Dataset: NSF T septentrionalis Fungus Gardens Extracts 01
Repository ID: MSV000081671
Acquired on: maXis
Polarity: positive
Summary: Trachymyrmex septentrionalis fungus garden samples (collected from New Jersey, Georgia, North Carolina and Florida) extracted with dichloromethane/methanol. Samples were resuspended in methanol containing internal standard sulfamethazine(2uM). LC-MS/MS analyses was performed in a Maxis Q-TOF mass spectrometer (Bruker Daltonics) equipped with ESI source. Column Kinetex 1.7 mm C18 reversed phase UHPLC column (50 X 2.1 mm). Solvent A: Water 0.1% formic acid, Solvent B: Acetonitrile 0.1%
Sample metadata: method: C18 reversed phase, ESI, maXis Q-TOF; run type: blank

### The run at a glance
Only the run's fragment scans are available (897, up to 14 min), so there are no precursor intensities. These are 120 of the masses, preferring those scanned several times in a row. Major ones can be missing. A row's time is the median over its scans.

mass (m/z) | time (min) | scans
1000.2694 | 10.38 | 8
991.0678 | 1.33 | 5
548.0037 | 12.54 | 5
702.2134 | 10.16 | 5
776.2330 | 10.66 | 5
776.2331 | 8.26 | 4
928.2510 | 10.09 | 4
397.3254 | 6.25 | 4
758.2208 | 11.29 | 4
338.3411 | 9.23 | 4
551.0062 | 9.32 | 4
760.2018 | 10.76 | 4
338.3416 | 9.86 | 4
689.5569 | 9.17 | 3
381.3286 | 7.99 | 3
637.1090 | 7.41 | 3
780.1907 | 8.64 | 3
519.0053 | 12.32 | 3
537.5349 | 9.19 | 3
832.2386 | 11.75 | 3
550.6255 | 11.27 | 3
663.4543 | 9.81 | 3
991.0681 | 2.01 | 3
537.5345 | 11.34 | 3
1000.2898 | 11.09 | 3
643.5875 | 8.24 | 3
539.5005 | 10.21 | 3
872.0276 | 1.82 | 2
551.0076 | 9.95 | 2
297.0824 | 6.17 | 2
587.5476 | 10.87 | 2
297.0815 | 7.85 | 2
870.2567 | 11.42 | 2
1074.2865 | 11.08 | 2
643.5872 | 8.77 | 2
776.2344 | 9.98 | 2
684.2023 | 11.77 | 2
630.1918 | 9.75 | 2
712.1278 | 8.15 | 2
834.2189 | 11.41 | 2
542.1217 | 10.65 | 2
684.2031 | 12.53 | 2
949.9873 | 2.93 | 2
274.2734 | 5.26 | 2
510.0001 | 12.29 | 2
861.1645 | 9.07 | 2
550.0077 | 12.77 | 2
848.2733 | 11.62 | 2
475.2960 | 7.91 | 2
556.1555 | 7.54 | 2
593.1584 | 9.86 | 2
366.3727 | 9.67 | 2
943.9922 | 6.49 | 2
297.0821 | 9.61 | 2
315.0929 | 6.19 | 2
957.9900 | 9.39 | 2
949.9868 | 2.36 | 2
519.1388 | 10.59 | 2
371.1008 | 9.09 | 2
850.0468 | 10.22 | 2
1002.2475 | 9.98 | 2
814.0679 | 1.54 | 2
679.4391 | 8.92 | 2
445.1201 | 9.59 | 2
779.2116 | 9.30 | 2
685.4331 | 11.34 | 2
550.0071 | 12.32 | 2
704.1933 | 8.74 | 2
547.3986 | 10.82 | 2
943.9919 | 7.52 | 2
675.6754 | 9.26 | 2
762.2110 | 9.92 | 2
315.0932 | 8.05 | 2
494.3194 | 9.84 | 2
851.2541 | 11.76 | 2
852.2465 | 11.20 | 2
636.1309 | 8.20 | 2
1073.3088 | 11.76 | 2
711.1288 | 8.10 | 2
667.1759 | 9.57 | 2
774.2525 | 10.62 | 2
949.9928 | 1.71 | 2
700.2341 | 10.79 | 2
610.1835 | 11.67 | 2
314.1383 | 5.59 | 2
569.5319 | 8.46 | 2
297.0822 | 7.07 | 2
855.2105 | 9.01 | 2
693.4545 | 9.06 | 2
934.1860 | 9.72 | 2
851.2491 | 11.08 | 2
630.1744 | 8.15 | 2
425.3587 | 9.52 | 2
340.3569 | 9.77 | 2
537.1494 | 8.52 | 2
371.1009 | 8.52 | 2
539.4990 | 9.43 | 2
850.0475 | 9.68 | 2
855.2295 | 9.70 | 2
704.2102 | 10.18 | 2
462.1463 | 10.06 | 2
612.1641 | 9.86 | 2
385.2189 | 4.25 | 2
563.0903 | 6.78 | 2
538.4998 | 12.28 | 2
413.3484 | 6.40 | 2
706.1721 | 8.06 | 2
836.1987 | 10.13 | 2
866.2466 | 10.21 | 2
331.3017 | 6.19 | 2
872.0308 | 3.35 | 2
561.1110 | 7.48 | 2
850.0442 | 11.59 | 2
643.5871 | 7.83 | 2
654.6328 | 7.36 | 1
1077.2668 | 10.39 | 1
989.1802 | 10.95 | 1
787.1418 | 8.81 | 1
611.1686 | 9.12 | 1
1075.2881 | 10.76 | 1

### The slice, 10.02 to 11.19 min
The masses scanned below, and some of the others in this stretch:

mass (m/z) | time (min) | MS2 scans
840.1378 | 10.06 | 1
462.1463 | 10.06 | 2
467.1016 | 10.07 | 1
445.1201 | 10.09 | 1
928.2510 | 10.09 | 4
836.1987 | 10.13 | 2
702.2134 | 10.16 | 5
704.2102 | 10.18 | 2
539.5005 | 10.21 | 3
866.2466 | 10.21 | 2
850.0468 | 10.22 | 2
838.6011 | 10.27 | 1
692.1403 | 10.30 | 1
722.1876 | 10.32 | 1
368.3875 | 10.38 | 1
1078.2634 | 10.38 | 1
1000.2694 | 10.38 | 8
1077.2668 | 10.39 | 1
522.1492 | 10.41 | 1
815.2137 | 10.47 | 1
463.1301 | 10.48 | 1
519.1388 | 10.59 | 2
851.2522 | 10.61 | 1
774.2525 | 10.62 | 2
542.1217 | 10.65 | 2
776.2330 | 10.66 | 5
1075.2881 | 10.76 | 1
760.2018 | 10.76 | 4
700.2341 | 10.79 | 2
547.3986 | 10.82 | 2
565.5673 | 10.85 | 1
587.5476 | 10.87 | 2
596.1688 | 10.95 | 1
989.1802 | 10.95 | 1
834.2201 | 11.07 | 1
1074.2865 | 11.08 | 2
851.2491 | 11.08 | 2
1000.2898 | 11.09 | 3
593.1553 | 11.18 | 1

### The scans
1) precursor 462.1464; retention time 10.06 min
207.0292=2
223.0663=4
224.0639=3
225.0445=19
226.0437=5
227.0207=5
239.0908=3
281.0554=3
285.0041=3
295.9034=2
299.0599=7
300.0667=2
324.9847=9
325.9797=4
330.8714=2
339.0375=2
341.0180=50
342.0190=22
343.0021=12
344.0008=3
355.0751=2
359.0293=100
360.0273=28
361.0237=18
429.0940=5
Reads as siloxane background ion.

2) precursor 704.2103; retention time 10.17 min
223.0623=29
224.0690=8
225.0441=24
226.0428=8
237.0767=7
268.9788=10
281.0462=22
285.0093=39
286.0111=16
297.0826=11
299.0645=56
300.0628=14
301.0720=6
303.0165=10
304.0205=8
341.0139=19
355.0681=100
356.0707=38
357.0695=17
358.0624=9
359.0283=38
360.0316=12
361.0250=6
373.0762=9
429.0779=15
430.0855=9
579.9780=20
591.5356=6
Reads as siloxane background ion.

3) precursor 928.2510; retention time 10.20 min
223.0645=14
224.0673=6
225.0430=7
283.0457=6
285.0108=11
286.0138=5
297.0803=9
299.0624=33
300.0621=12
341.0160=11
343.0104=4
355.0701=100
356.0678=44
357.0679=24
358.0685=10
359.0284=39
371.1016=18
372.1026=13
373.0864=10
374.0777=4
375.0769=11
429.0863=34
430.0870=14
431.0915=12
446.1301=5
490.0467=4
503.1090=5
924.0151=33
Reads as siloxane background ion.

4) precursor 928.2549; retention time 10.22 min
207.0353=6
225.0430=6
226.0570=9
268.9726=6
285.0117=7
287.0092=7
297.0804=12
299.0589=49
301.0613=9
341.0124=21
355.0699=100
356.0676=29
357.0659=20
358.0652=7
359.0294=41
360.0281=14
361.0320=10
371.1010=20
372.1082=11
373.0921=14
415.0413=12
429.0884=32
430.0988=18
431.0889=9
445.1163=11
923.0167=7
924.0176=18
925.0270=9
Reads as siloxane background ion.

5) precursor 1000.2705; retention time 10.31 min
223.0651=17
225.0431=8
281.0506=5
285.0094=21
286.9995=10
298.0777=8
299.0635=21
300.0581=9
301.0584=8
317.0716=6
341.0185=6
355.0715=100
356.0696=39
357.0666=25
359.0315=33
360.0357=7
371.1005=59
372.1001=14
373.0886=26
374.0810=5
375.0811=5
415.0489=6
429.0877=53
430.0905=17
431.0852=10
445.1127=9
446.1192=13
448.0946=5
Reads as siloxane background ion.

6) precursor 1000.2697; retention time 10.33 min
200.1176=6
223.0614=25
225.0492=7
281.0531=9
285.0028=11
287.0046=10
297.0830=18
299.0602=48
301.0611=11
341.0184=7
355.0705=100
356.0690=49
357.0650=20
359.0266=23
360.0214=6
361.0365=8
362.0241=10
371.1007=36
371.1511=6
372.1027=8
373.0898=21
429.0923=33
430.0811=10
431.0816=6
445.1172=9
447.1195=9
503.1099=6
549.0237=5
Reads as siloxane background ion.

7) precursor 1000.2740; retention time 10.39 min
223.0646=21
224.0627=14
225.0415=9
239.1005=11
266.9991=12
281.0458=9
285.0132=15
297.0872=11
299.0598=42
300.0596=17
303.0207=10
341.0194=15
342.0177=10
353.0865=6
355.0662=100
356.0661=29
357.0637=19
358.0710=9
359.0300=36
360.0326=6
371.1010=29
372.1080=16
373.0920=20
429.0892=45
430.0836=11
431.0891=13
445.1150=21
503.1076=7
Reads as siloxane background ion.

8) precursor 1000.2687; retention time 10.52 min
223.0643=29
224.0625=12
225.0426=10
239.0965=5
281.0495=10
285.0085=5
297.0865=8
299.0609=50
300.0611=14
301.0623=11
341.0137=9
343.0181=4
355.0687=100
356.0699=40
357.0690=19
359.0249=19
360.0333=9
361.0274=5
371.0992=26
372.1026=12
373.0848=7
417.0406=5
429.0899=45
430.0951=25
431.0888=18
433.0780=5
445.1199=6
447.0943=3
Reads as siloxane background ion.

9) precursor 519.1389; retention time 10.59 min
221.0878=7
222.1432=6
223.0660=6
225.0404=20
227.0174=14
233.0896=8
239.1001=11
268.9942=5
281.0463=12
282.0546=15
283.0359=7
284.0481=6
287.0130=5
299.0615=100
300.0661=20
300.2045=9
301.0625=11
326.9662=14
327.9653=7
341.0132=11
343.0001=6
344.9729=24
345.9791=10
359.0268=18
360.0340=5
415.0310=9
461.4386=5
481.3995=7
Reads as siloxane background ion.

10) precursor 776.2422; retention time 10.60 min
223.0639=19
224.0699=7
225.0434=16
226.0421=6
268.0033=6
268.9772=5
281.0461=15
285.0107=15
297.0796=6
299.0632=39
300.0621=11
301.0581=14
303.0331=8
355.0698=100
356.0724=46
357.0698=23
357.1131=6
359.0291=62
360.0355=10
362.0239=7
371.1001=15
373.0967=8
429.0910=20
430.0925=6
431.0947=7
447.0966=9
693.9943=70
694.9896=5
Reads as siloxane background ion.

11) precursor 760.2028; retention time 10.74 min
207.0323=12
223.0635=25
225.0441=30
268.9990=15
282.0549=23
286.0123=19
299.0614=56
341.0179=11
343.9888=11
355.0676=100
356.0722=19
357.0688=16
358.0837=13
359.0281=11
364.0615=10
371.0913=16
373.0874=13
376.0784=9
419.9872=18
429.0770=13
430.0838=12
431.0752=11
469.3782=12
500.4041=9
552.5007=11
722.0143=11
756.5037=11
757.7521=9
Reads as siloxane background ion. This scan alone may not settle the call.

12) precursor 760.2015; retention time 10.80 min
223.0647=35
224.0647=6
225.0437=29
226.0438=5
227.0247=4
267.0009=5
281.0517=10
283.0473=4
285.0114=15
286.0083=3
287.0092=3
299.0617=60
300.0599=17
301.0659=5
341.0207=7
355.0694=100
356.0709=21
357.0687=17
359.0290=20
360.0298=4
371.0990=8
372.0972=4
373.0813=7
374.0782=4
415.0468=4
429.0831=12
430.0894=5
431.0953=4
Reads as siloxane background ion.

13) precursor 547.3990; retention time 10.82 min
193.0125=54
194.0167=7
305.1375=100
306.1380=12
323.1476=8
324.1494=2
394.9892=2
Ion C33H55O6+, likely [M+H]+ of C33H54O6; structure open.
Peaks:
- 193.0125 = C9H5O5+
- 305.1375 = C17H21O5+
- 323.1476 = C17H23O6+
Candidates for C33H54O6 [M+H]+, with the chance of each:
- Tris(2-ethylhexyl)trimellitate, CCCCC(CC)COC(=O)c1ccc(C(=O)OCC(CC)CCCC)c(C(=O)OCC(CC)CCCC)c1 27%
- trioctyl benzene-1,2,4-tricarboxylate, CCCCCCCCOC(=O)c1ccc(C(=O)OCCCCCCCC)c(C(=O)OCCCCCCCC)c1 19%
- tris(6-methylheptyl) benzene-1,2,4-tricarboxylate, CC(C)CCCCCOC(=O)c1ccc(C(=O)OCCCCCC(C)C)c(C(=O)OCCCCCC(C)C)c1 5%
- trioctan-2-yl benzene-1,2,4-tricarboxylate, CCCCCCC(C)OC(=O)c1ccc(C(=O)OC(C)CCCCCC)c(C(=O)OC(C)CCCCCC)c1 4%
- something else 45%

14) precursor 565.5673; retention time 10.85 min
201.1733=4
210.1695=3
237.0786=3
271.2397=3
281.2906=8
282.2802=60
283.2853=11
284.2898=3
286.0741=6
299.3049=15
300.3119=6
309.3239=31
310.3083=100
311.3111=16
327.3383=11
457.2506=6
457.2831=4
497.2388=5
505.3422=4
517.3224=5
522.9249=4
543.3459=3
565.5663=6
Ion formula C36H73N2O2+; adduct and structure open. This scan alone may not settle the call.

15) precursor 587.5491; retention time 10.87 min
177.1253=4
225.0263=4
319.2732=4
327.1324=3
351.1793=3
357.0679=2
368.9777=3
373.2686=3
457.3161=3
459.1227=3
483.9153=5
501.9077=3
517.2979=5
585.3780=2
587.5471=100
Ion formula C36H72N2NaO2+; adduct and structure open. Another ion of the same compound would help confirm this.

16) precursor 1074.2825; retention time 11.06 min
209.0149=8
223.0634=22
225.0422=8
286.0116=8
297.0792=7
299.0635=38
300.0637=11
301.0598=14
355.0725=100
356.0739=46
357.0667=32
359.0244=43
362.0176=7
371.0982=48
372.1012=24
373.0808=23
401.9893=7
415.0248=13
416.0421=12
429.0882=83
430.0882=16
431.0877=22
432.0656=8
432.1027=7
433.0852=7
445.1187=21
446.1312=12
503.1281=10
Reads as siloxane background ion.

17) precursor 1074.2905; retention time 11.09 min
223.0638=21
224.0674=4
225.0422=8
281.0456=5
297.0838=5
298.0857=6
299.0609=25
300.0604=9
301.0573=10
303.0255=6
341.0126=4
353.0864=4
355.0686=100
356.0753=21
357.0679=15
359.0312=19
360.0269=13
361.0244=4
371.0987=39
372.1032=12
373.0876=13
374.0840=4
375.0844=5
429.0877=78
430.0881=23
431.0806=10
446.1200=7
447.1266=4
Reads as siloxane background ion.

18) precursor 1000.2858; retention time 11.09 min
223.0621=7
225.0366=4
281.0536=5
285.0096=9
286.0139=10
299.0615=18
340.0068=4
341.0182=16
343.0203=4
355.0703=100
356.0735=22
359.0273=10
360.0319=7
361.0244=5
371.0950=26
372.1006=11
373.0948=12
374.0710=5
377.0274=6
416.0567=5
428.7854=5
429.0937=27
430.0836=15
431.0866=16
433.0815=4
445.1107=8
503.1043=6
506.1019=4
Reads as siloxane background ion.

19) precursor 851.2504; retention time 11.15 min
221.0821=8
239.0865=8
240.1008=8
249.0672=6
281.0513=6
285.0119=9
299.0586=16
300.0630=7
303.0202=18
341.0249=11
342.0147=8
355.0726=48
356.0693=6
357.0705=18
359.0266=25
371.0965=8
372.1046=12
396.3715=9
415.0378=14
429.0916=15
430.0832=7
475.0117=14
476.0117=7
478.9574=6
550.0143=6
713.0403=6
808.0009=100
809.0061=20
Tentative composition C44H44NaO16+. This scan alone may not settle the call.
Peaks:
- 281.0513 = C9H13O10+
- 299.0586 = C7H16NaO11+
- 341.0249 = C15H10NaO8+
- 371.0965 = C16H19O10+
- 372.1046 = C16H20O10+•

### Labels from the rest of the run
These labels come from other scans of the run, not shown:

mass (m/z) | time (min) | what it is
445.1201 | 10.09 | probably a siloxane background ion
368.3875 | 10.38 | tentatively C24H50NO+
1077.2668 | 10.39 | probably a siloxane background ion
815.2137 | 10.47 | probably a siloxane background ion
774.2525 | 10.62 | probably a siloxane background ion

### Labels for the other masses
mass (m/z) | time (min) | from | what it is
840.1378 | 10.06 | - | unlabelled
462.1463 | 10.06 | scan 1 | probably a siloxane background ion
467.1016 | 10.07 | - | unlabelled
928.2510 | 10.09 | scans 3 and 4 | probably a siloxane background ion
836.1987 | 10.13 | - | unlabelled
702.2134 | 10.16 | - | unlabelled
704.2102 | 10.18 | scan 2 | probably a siloxane background ion
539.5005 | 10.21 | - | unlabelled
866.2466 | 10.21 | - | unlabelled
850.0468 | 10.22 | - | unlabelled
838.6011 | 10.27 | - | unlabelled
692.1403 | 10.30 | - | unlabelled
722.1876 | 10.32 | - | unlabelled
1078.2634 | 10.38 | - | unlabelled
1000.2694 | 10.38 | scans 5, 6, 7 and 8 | probably a siloxane background ion
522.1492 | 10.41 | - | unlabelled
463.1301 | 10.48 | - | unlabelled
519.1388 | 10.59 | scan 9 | probably a siloxane background ion
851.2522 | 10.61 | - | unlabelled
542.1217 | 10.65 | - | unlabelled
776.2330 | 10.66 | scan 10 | probably a siloxane background ion
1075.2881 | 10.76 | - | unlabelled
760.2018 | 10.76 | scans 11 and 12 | probably a siloxane background ion
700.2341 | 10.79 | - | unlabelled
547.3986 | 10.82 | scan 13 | probably C33H54O6 [M+H]+
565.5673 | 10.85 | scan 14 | probably C36H73N2O2+
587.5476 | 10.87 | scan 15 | probably C36H72N2NaO2+
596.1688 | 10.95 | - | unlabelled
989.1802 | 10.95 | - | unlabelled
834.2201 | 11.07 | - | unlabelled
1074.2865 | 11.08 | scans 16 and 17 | probably a siloxane background ion
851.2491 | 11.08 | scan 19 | tentatively C44H44NaO16+
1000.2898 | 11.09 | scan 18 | probably a siloxane background ion
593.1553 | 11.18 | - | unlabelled